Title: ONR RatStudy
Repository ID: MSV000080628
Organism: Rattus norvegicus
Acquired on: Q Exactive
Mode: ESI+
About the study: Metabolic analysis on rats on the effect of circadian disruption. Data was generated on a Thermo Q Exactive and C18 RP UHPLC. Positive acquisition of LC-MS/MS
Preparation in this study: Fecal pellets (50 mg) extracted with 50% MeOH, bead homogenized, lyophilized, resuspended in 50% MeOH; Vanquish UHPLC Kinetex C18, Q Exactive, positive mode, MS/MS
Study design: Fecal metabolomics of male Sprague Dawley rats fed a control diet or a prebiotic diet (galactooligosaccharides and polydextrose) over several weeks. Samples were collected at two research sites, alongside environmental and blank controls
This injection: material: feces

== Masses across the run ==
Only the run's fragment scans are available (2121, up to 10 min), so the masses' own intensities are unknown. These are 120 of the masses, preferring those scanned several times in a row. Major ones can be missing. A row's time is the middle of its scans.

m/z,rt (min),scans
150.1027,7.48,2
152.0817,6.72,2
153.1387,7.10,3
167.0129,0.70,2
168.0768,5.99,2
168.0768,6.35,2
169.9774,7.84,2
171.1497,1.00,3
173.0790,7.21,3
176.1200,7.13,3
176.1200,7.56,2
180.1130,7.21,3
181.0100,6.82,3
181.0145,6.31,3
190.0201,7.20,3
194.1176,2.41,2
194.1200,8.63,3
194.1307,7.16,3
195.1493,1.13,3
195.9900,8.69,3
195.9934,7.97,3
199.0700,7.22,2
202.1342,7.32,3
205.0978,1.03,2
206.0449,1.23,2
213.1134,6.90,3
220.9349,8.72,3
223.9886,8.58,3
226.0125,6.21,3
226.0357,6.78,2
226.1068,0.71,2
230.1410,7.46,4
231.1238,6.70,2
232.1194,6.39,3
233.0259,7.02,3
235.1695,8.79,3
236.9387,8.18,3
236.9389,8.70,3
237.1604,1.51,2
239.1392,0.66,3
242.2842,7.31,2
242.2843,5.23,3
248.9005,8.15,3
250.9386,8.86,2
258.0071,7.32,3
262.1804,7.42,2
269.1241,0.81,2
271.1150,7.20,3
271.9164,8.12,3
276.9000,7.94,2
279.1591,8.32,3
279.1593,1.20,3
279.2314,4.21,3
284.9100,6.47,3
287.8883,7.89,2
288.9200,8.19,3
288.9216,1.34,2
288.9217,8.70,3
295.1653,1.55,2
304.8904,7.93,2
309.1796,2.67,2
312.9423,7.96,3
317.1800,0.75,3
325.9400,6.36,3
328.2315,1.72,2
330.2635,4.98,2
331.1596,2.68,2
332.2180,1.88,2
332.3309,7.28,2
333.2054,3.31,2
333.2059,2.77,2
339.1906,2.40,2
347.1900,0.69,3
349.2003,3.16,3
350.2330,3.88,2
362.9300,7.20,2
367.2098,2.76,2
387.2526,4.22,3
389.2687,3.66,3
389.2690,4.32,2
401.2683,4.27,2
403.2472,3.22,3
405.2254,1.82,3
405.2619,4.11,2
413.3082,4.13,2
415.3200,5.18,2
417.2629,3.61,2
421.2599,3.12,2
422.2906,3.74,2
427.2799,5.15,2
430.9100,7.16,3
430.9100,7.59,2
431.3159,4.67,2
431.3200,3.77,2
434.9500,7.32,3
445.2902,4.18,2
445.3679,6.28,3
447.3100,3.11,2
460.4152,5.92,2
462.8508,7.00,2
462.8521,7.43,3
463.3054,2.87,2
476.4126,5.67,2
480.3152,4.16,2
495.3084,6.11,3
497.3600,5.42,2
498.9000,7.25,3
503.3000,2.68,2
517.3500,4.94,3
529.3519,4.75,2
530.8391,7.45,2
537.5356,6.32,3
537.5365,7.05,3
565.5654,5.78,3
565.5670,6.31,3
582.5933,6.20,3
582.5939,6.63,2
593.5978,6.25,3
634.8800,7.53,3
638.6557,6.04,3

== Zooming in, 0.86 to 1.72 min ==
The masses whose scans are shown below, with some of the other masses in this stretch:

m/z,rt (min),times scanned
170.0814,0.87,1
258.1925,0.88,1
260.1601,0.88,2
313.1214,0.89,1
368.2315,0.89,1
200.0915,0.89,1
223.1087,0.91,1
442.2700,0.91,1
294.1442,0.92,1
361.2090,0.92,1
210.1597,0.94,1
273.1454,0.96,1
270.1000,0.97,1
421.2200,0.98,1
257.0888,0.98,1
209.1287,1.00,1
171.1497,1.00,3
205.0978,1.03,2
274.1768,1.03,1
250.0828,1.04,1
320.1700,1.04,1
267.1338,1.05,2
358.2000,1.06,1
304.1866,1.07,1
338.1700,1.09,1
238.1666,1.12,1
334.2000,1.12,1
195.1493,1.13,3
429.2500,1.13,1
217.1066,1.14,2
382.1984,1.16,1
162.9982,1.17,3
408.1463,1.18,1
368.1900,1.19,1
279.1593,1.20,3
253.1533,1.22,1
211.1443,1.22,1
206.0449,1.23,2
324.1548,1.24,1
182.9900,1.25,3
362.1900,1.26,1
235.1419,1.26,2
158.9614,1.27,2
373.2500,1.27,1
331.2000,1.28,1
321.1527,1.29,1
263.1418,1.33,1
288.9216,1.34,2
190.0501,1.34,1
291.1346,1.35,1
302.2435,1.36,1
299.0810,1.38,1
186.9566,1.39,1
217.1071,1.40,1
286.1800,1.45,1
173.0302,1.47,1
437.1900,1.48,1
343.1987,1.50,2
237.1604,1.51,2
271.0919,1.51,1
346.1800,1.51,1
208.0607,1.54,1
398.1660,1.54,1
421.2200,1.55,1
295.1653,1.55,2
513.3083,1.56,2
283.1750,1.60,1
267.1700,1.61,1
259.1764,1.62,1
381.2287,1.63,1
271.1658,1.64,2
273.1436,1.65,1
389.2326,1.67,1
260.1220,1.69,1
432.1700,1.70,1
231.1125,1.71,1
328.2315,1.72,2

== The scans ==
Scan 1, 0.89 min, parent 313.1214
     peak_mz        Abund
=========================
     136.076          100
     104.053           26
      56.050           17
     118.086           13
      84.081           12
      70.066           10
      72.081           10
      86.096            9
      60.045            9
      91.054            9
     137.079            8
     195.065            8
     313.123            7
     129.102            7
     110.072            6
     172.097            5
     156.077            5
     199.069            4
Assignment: C14H21N2O4S+; most likely C14H20N2O4S as [M+H]+. No structure assigned. Estimated probability 0.95.
Peak assignments:
  56.050 = C3H6N+
  60.045 = C2H6NO+
  70.066 = C4H8N+
  72.081 = C4H10N+
  84.081 = C5H10N+
  86.096 = C5H12N+
  91.054 = C7H7+
  104.053 = C4H10NS+
  118.086 = C5H12NO2+ (C9H9NO2S lost)
  129.102 = C6H13N2O+ (C8H8O3S lost)
  136.076 = C8H10NO+ (C6H11NO3S lost)
  172.097 = C8H14NO3+ (C6H7NOS lost)
  195.065 = C10H11O4+ (C4H10N2S lost)
  313.123 = C14H21N2O4S+ precursor
Ranked candidates for C14H20N2O4S [M+H]+:
  Tyr-Met, CSCCC(NC(=O)C(N)Cc1ccc(O)cc1)C(=O)O: 9%
  Methionyl-tyrosine, CSCCC(N)C(=O)NC(Cc1ccc(O)cc1)C(=O)O: 9%
  other: 82%

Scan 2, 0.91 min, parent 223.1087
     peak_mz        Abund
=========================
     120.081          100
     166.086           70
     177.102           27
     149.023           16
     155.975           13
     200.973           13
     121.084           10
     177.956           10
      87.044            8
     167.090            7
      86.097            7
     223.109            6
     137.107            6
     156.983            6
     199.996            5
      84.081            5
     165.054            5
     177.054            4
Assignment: C11H15N2O3+; most likely C11H14N2O3 as [M+H]+. No structure assigned. Estimated probability 0.76.
Peak assignments:
  84.081 = C5H10N+ (C6H5NO3 lost)
  86.097 = C5H12N+ (C6H3NO3 lost)
  87.044 = C4H7O2+ (C7H8N2O lost)
  120.081 = C8H10N+ (C3H5NO3 lost)
  137.107 = C8H13N2+ (C3H2O3 lost)
  149.023 = C8H5O3+ (C3H10N2 lost)
  165.054 = C9H9O3+ (C2H6N2 lost)
  166.086 = C9H12NO2+ (C2H3NO lost)
  177.054 = C10H9O3+ (CH6N2 lost)
  177.102 = C10H13N2O+ (CH2O2 lost)
  223.109 = C11H15N2O3+ precursor
Ranked candidates for C11H14N2O3 [M+H]+:
  Glycyl-phenylalanine, NCC(=O)NC(Cc1ccccc1)C(=O)O: 10%
  other: 90%

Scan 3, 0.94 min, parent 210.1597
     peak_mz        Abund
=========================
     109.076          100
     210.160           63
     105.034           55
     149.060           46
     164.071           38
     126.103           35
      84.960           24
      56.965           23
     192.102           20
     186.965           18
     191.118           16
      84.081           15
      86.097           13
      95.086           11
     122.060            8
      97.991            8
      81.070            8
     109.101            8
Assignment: C11H20N3O+; most likely C11H19N3O as [M+H]+. No structure assigned. Estimated probability 0.97.
Peak assignments:
  81.070 = C6H9+ (C5H11N3O lost)
  84.081 = C5H10N+ (C6H10N2O lost)
  86.097 = C5H12N+ (C6H8N2O lost)
  95.086 = C7H11+ (C4H9N3O lost)
  105.034 = C7H5O+
  109.076 = C6H9N2+ (C5H11NO lost)
  109.101 = C8H13+ (C3H7N3O lost)
  122.060 = C7H8NO+ (C4H12N2 lost)
  126.103 = C6H12N3+ (C5H8O lost)
  210.160 = C11H20N3O+ precursor

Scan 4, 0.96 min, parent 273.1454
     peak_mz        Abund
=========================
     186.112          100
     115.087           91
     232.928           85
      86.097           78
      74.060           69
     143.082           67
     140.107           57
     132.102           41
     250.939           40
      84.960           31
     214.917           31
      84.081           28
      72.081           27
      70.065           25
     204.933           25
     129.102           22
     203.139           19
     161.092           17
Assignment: C12H21N2O5+; most likely C12H20N2O5 as [M+H]+. No structure assigned. Estimated probability 0.92.
Peak assignments:
  70.065 = C4H8N+
  72.081 = C4H10N+
  74.060 = C3H8NO+ (C9H13NO4 lost)
  84.081 = C5H10N+ (C7H11NO5 lost)
  86.097 = C5H12N+ (C7H9NO5 lost)
  115.087 = C5H11N2O+ (C7H10O4 lost)
  129.102 = C6H13N2O+ (C6H8O4 lost)
  132.102 = C6H14NO2+ (C6H7NO3 lost)
  140.107 = C8H14NO+ (C4H7NO4 lost)
  143.082 = C6H11N2O2+ (C6H10O3 lost)
  161.092 = C6H13N2O3+ (C6H8O2 lost)
  186.112 = C9H16NO3+ (C3H5NO2 lost)
  203.139 = C9H19N2O3+ (C3H2O2 lost)

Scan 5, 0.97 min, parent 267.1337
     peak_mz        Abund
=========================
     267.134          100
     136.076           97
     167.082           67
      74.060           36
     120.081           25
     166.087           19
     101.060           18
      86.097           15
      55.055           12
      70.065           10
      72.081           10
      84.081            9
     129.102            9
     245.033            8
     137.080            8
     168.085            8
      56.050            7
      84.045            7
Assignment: C13H19N2O4+; most likely C13H18N2O4 as [M+H]+. No structure assigned. Estimated probability 0.96.
Peak assignments:
  55.055 = C4H7+
  56.050 = C3H6N+
  70.065 = C4H8N+ (C9H11NO4 lost)
  72.081 = C4H10N+ (C9H9NO4 lost)
  74.060 = C3H8NO+ (C10H11NO3 lost)
  84.045 = C4H6NO+ (C9H13NO3 lost)
  84.081 = C5H10N+ (C8H9NO4 lost)
  86.097 = C5H12N+ (C8H7NO4 lost)
  101.060 = C5H9O2+ (C8H10N2O2 lost)
  120.081 = C8H10N+ (C5H9NO4 lost)
  129.102 = C6H13N2O+ (C7H6O3 lost)
  136.076 = C8H10NO+ (C5H9NO3 lost)
  166.087 = C9H12NO2+ (C4H7NO2 lost)
  167.082 = C8H11N2O2+ (C5H8O2 lost)
  267.134 = C13H19N2O4+ precursor

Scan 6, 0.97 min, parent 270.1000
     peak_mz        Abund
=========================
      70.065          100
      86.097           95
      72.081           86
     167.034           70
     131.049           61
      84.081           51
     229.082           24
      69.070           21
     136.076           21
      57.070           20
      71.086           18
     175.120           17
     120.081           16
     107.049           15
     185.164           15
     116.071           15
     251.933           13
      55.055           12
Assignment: Small ions: 136.076 C8H10NO+, 120.081 C8H10N+, 116.071 C5H10NO2+, 86.097 C5H12N+, 84.081 C5H10N+, 72.081 C4H10N+, 71.086 C5H11+, 70.065 C4H8N+, 69.070 C5H9+, 57.070 C4H9+, 55.055 C4H7+. Often a marker: 136.076 (tyrosine immonium), 120.081 (phenylalanine immonium), 86.097 (leucine or isoleucine immonium); isomers are possible. No confident formula. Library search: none.

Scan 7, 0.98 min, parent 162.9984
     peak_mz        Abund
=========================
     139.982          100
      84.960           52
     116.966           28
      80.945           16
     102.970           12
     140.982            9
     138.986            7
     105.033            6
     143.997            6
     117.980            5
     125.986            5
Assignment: Likely inorganic or metal-containing ion. This scan alone may not settle the call. Estimated probability 0.78.

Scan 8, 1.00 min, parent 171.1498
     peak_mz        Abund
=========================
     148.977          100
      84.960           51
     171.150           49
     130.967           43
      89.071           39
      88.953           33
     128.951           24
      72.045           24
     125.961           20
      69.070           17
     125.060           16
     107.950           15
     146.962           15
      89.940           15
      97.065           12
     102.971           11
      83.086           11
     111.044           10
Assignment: Tentative composition C9H19N2O+. Some main peaks are unassigned, so the spectrum may be mixed.

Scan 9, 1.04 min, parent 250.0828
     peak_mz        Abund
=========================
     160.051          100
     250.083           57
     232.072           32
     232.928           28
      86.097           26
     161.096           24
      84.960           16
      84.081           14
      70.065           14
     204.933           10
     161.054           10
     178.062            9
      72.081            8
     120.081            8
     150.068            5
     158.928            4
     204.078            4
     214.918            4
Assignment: C11H12N3O4+; most likely C11H11N3O4 as [M+H]+. No structure assigned. This scan alone may not settle the call. Estimated probability 0.72.
Peak assignments:
  70.065 = C4H8N+ (C7H4N2O4 lost)
  120.081 = C8H10N+ (C3H2N2O4 lost)
  160.051 = C8H6N3O+ (C3H6O3 lost)
  161.096 = C9H11N3+•
  178.062 = C8H8N3O2+ (C3H4O2 lost)
  204.078 = C10H10N3O2+ (CH2O2 lost)
  232.072 = C11H10N3O3+ (H2O lost)
  250.083 = C11H12N3O4+ precursor

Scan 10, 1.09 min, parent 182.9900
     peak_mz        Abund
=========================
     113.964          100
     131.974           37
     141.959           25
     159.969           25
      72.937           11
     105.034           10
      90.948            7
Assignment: Likely inorganic or metal-containing ion. Estimated probability 0.80.

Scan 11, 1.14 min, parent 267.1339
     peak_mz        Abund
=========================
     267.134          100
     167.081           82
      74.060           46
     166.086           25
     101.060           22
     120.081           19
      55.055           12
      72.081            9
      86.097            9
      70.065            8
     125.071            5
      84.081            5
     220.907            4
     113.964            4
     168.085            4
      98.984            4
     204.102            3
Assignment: Tentatively H-Thr-Phe-OH, CC(O)C(N)C(=O)NC(Cc1ccccc1)C(=O)O or a related isomer (C13H18N2O4, [M+H]+). Estimated probability 0.65. Class: Carboxylic acids and derivatives.
Peak assignments:
  55.055 = C4H7+
  70.065 = C4H8N+ (C9H11NO4 lost)
  72.081 = C4H10N+ (C9H9NO4 lost)
  74.060 = C3H8NO+ (C10H11NO3 lost)
  84.081 = C5H10N+ (C8H9NO4 lost)
  86.097 = C5H12N+ (C8H7NO4 lost)
  101.060 = C5H9O2+ (C8H10N2O2 lost)
  120.081 = C8H10N+ (C5H9NO4 lost)
  125.071 = C6H9N2O+ (C7H10O3 lost)
  166.086 = C9H12NO2+ (C4H7NO2 lost)
  167.081 = C8H11N2O2+ (C5H8O2 lost)
  204.102 = C12H14NO2+ (CH5NO2 lost)
  267.134 = C13H19N2O4+ precursor

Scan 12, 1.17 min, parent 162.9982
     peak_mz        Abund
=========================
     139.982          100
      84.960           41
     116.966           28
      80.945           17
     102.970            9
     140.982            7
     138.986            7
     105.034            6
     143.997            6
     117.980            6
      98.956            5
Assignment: Likely inorganic or metal-containing ion. Estimated probability 0.80.

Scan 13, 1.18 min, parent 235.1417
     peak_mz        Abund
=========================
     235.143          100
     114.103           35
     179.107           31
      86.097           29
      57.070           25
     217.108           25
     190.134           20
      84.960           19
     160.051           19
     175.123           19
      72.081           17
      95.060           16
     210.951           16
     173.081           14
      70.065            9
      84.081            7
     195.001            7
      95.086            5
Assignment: Tentative composition C11H20N2NaO2+. Another ion of the same compound would help confirm this. Estimated probability 0.52.
Peak assignments:
  57.070 = C4H9+ (C7H11N2NaO2 lost)
  70.065 = C4H8N+ (C7H12NNaO2 lost)
  72.081 = C4H10N+ (C7H10NNaO2 lost)
  84.081 = C5H10N+ (C6H10NNaO2 lost)
  86.097 = C5H12N+ (C6H8NNaO2 lost)
  95.060 = C5H7N2+ (C6H13NaO2 lost)
  95.086 = C7H11+ (C4H9N2NaO2 lost)
  175.123 = C11H15N2+
  179.107 = C11H15O2+
  235.143 = C11H20N2NaO2+ precursor

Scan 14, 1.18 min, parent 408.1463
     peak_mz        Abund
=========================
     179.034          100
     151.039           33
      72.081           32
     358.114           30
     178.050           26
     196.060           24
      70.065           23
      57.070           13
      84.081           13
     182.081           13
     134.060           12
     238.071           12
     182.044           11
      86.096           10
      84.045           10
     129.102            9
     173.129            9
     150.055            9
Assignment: C16H26NO11+; most likely C16H25NO11 as [M+H]+. No structure assigned. Estimated probability 0.93. Class: Organooxygen compounds.
Peak assignments:
  57.070 = C4H9+
  70.065 = C4H8N+
  72.081 = C4H10N+
  84.045 = C4H6NO+
  84.081 = C5H10N+
  86.096 = C5H12N+
  134.060 = C8H8NO+
  150.055 = C8H8NO2+
  151.039 = C8H7O3+
  178.050 = C9H8NO3+
  179.034 = C9H7O4+
  182.044 = C8H8NO4+
  182.081 = C9H12NO3+
  196.060 = C9H10NO4+
  358.114 = C15H20NO9+
Ranked candidates for C16H25NO11 [M+H]+:
  COC1(C(=O)O)CC(O)C(NC(C)=O)C(C(OC(C)=O)C(O)COC(C)=O)O1 (in silico): 6%
  COC1(C(=O)O)CC(OC(C)=O)C(NC(C)=O)C(C(O)C(O)COC(C)=O)O1: 3%
  COC(COC(C)=O)C(OC(C)=O)C1OC(O)(C(=O)O)CC(O)C1NC(C)=O (in silico): 3%
  other: 88%

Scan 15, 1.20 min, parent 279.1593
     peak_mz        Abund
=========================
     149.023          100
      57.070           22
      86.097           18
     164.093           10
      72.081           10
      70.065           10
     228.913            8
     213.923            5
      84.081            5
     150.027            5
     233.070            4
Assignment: Small ions: 86.097 C5H12N+, 72.081 C4H10N+, 70.065 C4H8N+, 57.070 C4H9+. Often a marker: 86.097 (leucine or isoleucine immonium); isomers are possible. No confident formula. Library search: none.

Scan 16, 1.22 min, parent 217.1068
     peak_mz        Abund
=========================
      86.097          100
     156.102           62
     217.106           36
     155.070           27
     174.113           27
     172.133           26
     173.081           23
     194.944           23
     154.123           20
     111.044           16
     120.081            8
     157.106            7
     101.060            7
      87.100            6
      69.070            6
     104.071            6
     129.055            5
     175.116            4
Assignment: Small ions: 120.081 C8H10N+, 86.097 C5H12N+, 69.070 C5H9+. Often a marker: 86.097 (leucine or isoleucine immonium); isomers are possible. No confident formula. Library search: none.

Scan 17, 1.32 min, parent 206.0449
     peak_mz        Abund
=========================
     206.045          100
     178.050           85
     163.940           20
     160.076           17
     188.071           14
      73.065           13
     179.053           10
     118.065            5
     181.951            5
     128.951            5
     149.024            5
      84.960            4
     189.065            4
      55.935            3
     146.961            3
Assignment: [M+H]+ of C10H7NO4; best candidate, uncertain: xanthurenic acid, O=C(O)c1cc(O)c2cccc(O)c2n1. Estimated probability 0.66.
Peak assignments:
  118.065 = C8H8N+ (C2O4 lost)
  149.024 = C8H5O3+ (C2H3NO lost)
  178.050 = C9H8NO3+ (CO lost)
  206.045 = C10H8NO4+ precursor
Ranked candidates for C10H7NO4 [M+H]+:
  xanthurenic acid, O=C(O)c1cc(O)c2cccc(O)c2n1: 66%
  other: 34%

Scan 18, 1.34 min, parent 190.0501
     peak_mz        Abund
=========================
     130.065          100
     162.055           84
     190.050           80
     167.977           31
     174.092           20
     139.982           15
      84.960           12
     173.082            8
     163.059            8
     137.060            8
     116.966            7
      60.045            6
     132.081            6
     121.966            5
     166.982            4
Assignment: Likely Kynurenic acid, O=C(O)c1cc(=O)c2ccccc2[nH]1 (C10H7NO3, [M+H]+). This scan alone may not settle the call. Estimated probability 0.78.
Peak assignments:
  162.055 = C9H8NO2+ (CO lost)
  190.050 = C10H8NO3+ precursor
Ranked candidates for C10H7NO3 [M+H]+:
  Kynurenic acid, O=C(O)c1cc(=O)c2ccccc2[nH]1: 78%
  other: 22%

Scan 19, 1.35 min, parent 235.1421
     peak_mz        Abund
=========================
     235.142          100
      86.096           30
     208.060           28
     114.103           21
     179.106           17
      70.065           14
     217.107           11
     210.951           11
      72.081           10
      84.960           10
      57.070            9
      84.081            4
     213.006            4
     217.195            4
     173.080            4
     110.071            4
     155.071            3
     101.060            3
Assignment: Small ions: 86.096 C5H12N+, 84.081 C5H10N+, 72.081 C4H10N+, 70.065 C4H8N+, 57.070 C4H9+. Often a marker: 86.096 (leucine or isoleucine immonium), 70.065 (proline immonium); isomers are possible. No confident formula. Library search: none.

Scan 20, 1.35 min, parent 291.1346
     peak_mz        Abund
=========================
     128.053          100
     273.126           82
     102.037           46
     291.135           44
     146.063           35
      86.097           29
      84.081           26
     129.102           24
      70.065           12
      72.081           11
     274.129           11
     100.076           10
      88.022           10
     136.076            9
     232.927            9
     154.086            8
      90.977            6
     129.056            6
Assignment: Small ions: 86.097 C5H12N+, 84.081 C5H10N+, 72.081 C4H10N+, 70.065 C4H8N+. Often a marker: 86.097 (leucine or isoleucine immonium), 84.081 (lysine or pipecolate immonium); isomers are possible. No confident formula. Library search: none.

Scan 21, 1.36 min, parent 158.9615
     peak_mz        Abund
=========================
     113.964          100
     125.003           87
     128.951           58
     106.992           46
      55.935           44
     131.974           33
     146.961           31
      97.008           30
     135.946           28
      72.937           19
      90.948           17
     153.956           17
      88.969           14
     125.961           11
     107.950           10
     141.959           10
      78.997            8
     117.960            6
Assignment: Likely salt cluster ion. Estimated probability 0.80.

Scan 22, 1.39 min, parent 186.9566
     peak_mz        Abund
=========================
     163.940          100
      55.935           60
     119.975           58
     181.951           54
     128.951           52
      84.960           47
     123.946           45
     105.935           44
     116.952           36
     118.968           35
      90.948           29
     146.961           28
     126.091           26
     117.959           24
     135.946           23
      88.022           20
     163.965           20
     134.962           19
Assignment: Likely inorganic or metal-containing ion. Estimated probability 0.80.

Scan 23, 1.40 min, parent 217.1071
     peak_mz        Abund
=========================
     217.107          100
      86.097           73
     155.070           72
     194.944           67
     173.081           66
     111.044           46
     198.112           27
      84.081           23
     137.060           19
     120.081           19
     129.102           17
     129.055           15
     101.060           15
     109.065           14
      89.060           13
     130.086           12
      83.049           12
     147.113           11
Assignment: Small ions: 120.081 C8H10N+, 89.060 C4H9O2+, 86.097 C5H12N+, 84.081 C5H10N+. Often a marker: 120.081 (phenylalanine immonium), 89.060 (polyethylene glycol unit), 86.097 (leucine or isoleucine immonium); isomers are possible. No confident formula. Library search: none.

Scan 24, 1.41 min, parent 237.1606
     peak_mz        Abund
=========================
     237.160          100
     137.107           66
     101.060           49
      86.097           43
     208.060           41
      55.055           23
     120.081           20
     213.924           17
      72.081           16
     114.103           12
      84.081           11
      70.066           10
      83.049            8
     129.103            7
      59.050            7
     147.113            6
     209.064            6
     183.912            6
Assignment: Composition C13H21N2O2+; not identified further. This scan alone may not settle the call. Estimated probability 0.95.
Peak assignments:
  55.055 = C4H7+ (C9H14N2O2 lost)
  59.050 = C3H7O+ (C10H14N2O lost)
  70.066 = C4H8N+ (C9H13NO2 lost)
  72.081 = C4H10N+ (C9H11NO2 lost)
  83.049 = C5H7O+ (C8H14N2O lost)
  84.081 = C5H10N+ (C8H11NO2 lost)
  86.097 = C5H12N+ (C8H9NO2 lost)
  101.060 = C5H9O2+ (C8H12N2 lost)
  120.081 = C8H10N+ (C5H11NO2 lost)
  129.103 = C6H13N2O+ (C7H8O lost)
  137.107 = C8H13N2+ (C5H8O2 lost)
  147.113 = C6H15N2O2+ (C7H6 lost)
  237.160 = C13H21N2O2+ precursor

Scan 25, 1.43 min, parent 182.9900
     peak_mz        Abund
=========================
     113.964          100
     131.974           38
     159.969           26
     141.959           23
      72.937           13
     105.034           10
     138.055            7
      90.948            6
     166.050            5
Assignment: Likely inorganic or metal-containing ion. Estimated probability 0.80.

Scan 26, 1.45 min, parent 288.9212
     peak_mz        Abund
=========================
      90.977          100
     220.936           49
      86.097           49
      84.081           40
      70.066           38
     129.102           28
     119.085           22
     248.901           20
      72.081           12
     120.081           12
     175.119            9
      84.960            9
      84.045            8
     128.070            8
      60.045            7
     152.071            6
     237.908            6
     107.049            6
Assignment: Likely inorganic or metal-containing ion. Estimated probability 0.80.

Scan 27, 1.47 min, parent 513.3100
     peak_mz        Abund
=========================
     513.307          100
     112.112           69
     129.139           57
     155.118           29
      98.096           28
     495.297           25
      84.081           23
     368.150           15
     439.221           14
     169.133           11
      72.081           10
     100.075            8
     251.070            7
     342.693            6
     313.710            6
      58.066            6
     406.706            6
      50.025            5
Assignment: Precursor loses H2O to 495.297. Small ions: 129.139 C7H17N2+, 112.112 C7H14N+, 98.096 C6H12N+, 84.081 C5H10N+, 72.081 C4H10N+, 58.066 C3H8N+. Often a marker: 84.081 (lysine or pipecolate immonium); isomers are possible. Ranked ion formulas (unconfirmed): C33H41N2O3+, score 0.27. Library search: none.

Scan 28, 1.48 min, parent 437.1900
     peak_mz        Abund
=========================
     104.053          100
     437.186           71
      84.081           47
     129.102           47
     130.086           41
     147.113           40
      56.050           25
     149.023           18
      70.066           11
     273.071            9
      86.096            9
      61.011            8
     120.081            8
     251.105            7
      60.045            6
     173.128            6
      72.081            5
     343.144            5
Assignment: Small ions: 120.081 C8H10N+, 86.096 C5H12N+, 84.081 C5H10N+, 72.081 C4H10N+, 70.066 C4H8N+, 60.045 C2H6NO+, 56.050 C3H6N+. Often a marker: 84.081 (lysine or pipecolate immonium); isomers are possible. Ranked ion formulas (unconfirmed): C25H29N2O3S+, score 0.40. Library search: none.

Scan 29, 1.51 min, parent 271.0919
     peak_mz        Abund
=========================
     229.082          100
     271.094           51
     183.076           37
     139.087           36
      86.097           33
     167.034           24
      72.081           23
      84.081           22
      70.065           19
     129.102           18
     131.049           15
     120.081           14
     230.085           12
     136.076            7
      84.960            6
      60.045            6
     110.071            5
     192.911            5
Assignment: Composition C11H15N2O6+; not identified further. Estimated probability 0.90.
Peak assignments:
  60.045 = C2H6NO+
  70.065 = C4H8N+
  72.081 = C4H10N+ (C7H5NO6 lost)
  84.081 = C5H10N+ (C6H5NO6 lost)
  86.097 = C5H12N+ (C6H3NO6 lost)
  120.081 = C8H10N+ (C3H5NO6 lost)
  131.049 = C9H7O+ (C2H8N2O5 lost)
  136.076 = C8H10NO+ (C3H5NO5 lost)
  139.087 = C7H11N2O+ (C4H4O5 lost)
  167.034 = C8H7O4+ (C3H8N2O2 lost)
  183.076 = C8H11N2O3+ (C3H4O3 lost)
  229.082 = C9H13N2O5+ (C2H2O lost)
  271.094 = C11H15N2O6+ precursor

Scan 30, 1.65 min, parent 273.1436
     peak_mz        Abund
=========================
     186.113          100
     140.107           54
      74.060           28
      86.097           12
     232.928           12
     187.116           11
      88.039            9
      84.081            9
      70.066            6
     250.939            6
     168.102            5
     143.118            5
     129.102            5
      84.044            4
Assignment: C12H21N2O5+; most likely C12H20N2O5 as [M+H]+. No structure assigned. Estimated probability 0.93.
Peak assignments:
  70.066 = C4H8N+
  74.060 = C3H8NO+ (C9H13NO4 lost)
  84.044 = C4H6NO+ (C8H15NO4 lost)
  84.081 = C5H10N+ (C7H11NO5 lost)
  86.097 = C5H12N+ (C7H9NO5 lost)
  88.039 = C3H6NO2+ (C9H15NO3 lost)
  129.102 = C6H13N2O+ (C6H8O4 lost)
  140.107 = C8H14NO+ (C4H7NO4 lost)
  143.118 = C7H15N2O+ (C5H6O4 lost)
  168.102 = C9H14NO2+ (C3H7NO3 lost)
  186.113 = C9H16NO3+ (C3H5NO2 lost)

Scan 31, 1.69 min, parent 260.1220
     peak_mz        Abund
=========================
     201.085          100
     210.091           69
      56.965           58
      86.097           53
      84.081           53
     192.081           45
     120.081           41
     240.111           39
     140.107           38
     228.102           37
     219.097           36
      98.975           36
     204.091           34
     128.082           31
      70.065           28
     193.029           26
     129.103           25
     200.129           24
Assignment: Small ions: 120.081 C8H10N+, 70.065 C4H8N+. Often a marker: 120.081 (phenylalanine immonium), 70.065 (proline immonium); isomers are possible. No confident formula. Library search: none.

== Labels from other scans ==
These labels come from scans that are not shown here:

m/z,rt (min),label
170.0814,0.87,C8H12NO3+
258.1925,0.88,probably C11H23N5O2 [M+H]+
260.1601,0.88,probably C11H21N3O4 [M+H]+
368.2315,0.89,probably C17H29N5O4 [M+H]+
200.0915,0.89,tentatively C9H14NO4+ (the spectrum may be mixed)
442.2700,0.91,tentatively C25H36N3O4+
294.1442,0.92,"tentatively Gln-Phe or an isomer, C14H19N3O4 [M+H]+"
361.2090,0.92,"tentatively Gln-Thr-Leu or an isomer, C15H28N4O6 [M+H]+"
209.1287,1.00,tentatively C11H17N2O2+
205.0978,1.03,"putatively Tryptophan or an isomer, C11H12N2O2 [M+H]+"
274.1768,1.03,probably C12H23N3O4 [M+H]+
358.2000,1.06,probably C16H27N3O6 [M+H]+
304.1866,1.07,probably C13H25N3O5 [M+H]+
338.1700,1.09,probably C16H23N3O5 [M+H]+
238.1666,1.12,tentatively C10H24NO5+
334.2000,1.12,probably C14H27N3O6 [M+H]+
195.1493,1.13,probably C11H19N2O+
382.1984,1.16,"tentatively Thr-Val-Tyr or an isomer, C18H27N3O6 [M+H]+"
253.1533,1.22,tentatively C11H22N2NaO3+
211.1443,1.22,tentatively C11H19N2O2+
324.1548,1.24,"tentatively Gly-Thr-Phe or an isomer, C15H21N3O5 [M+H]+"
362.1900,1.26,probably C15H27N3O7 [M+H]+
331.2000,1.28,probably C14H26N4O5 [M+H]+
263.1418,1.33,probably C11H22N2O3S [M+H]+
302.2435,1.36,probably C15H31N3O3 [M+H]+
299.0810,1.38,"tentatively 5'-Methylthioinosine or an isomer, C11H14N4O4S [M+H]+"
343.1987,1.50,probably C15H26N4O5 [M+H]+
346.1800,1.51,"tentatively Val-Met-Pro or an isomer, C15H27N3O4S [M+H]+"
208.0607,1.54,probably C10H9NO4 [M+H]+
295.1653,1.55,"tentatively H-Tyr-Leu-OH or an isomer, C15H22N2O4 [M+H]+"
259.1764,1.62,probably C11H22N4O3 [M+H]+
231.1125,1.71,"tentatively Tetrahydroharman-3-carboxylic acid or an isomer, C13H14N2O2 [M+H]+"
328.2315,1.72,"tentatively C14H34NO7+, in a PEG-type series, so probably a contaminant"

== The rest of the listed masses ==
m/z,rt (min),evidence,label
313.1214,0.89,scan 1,probably C14H20N2O4S [M+H]+
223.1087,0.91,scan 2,probably C11H14N2O3 [M+H]+
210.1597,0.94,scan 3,probably C11H19N3O [M+H]+
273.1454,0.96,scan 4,probably C12H20N2O5 [M+H]+
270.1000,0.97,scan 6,unknown
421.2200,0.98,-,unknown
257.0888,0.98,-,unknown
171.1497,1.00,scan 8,tentatively C9H19N2O+ (the spectrum may be mixed)
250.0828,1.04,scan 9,probably C11H11N3O4 [M+H]+
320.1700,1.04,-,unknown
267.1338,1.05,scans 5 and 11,"tentatively H-Thr-Phe-OH or an isomer, C13H18N2O4 [M+H]+"
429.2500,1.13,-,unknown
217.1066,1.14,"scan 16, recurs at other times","unknown (perhaps background, or a peak's tail)"
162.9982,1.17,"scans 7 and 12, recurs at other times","probably an inorganic or metal-containing ion (perhaps background, or a peak's tail)"
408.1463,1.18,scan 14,probably C16H25NO11 [M+H]+
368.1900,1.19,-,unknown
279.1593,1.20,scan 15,unknown
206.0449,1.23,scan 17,"tentatively xanthurenic acid, C10H7NO4 [M+H]+"
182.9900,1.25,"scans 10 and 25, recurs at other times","probably an inorganic or metal-containing ion (perhaps background, or a peak's tail)"
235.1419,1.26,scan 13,tentatively C11H20N2NaO2+
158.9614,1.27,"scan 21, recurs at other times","probably a salt cluster ion (perhaps background, or a peak's tail)"
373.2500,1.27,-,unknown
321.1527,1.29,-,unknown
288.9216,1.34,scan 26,probably an inorganic or metal-containing ion
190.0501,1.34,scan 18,"likely Kynurenic acid, C10H7NO3 [M+H]+"
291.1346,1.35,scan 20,unknown
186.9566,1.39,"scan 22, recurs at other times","probably an inorganic or metal-containing ion (perhaps background, or a peak's tail)"
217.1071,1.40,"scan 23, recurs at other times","unknown (perhaps background, or a peak's tail)"
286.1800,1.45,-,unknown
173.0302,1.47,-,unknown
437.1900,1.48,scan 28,unknown
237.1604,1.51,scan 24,probably C13H21N2O2+
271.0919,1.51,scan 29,C11H15N2O6+
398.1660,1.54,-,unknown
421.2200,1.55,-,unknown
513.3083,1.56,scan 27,unknown
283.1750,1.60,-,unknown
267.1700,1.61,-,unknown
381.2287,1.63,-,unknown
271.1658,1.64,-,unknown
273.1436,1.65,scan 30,probably C12H20N2O5 [M+H]+
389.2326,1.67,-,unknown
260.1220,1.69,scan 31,unknown
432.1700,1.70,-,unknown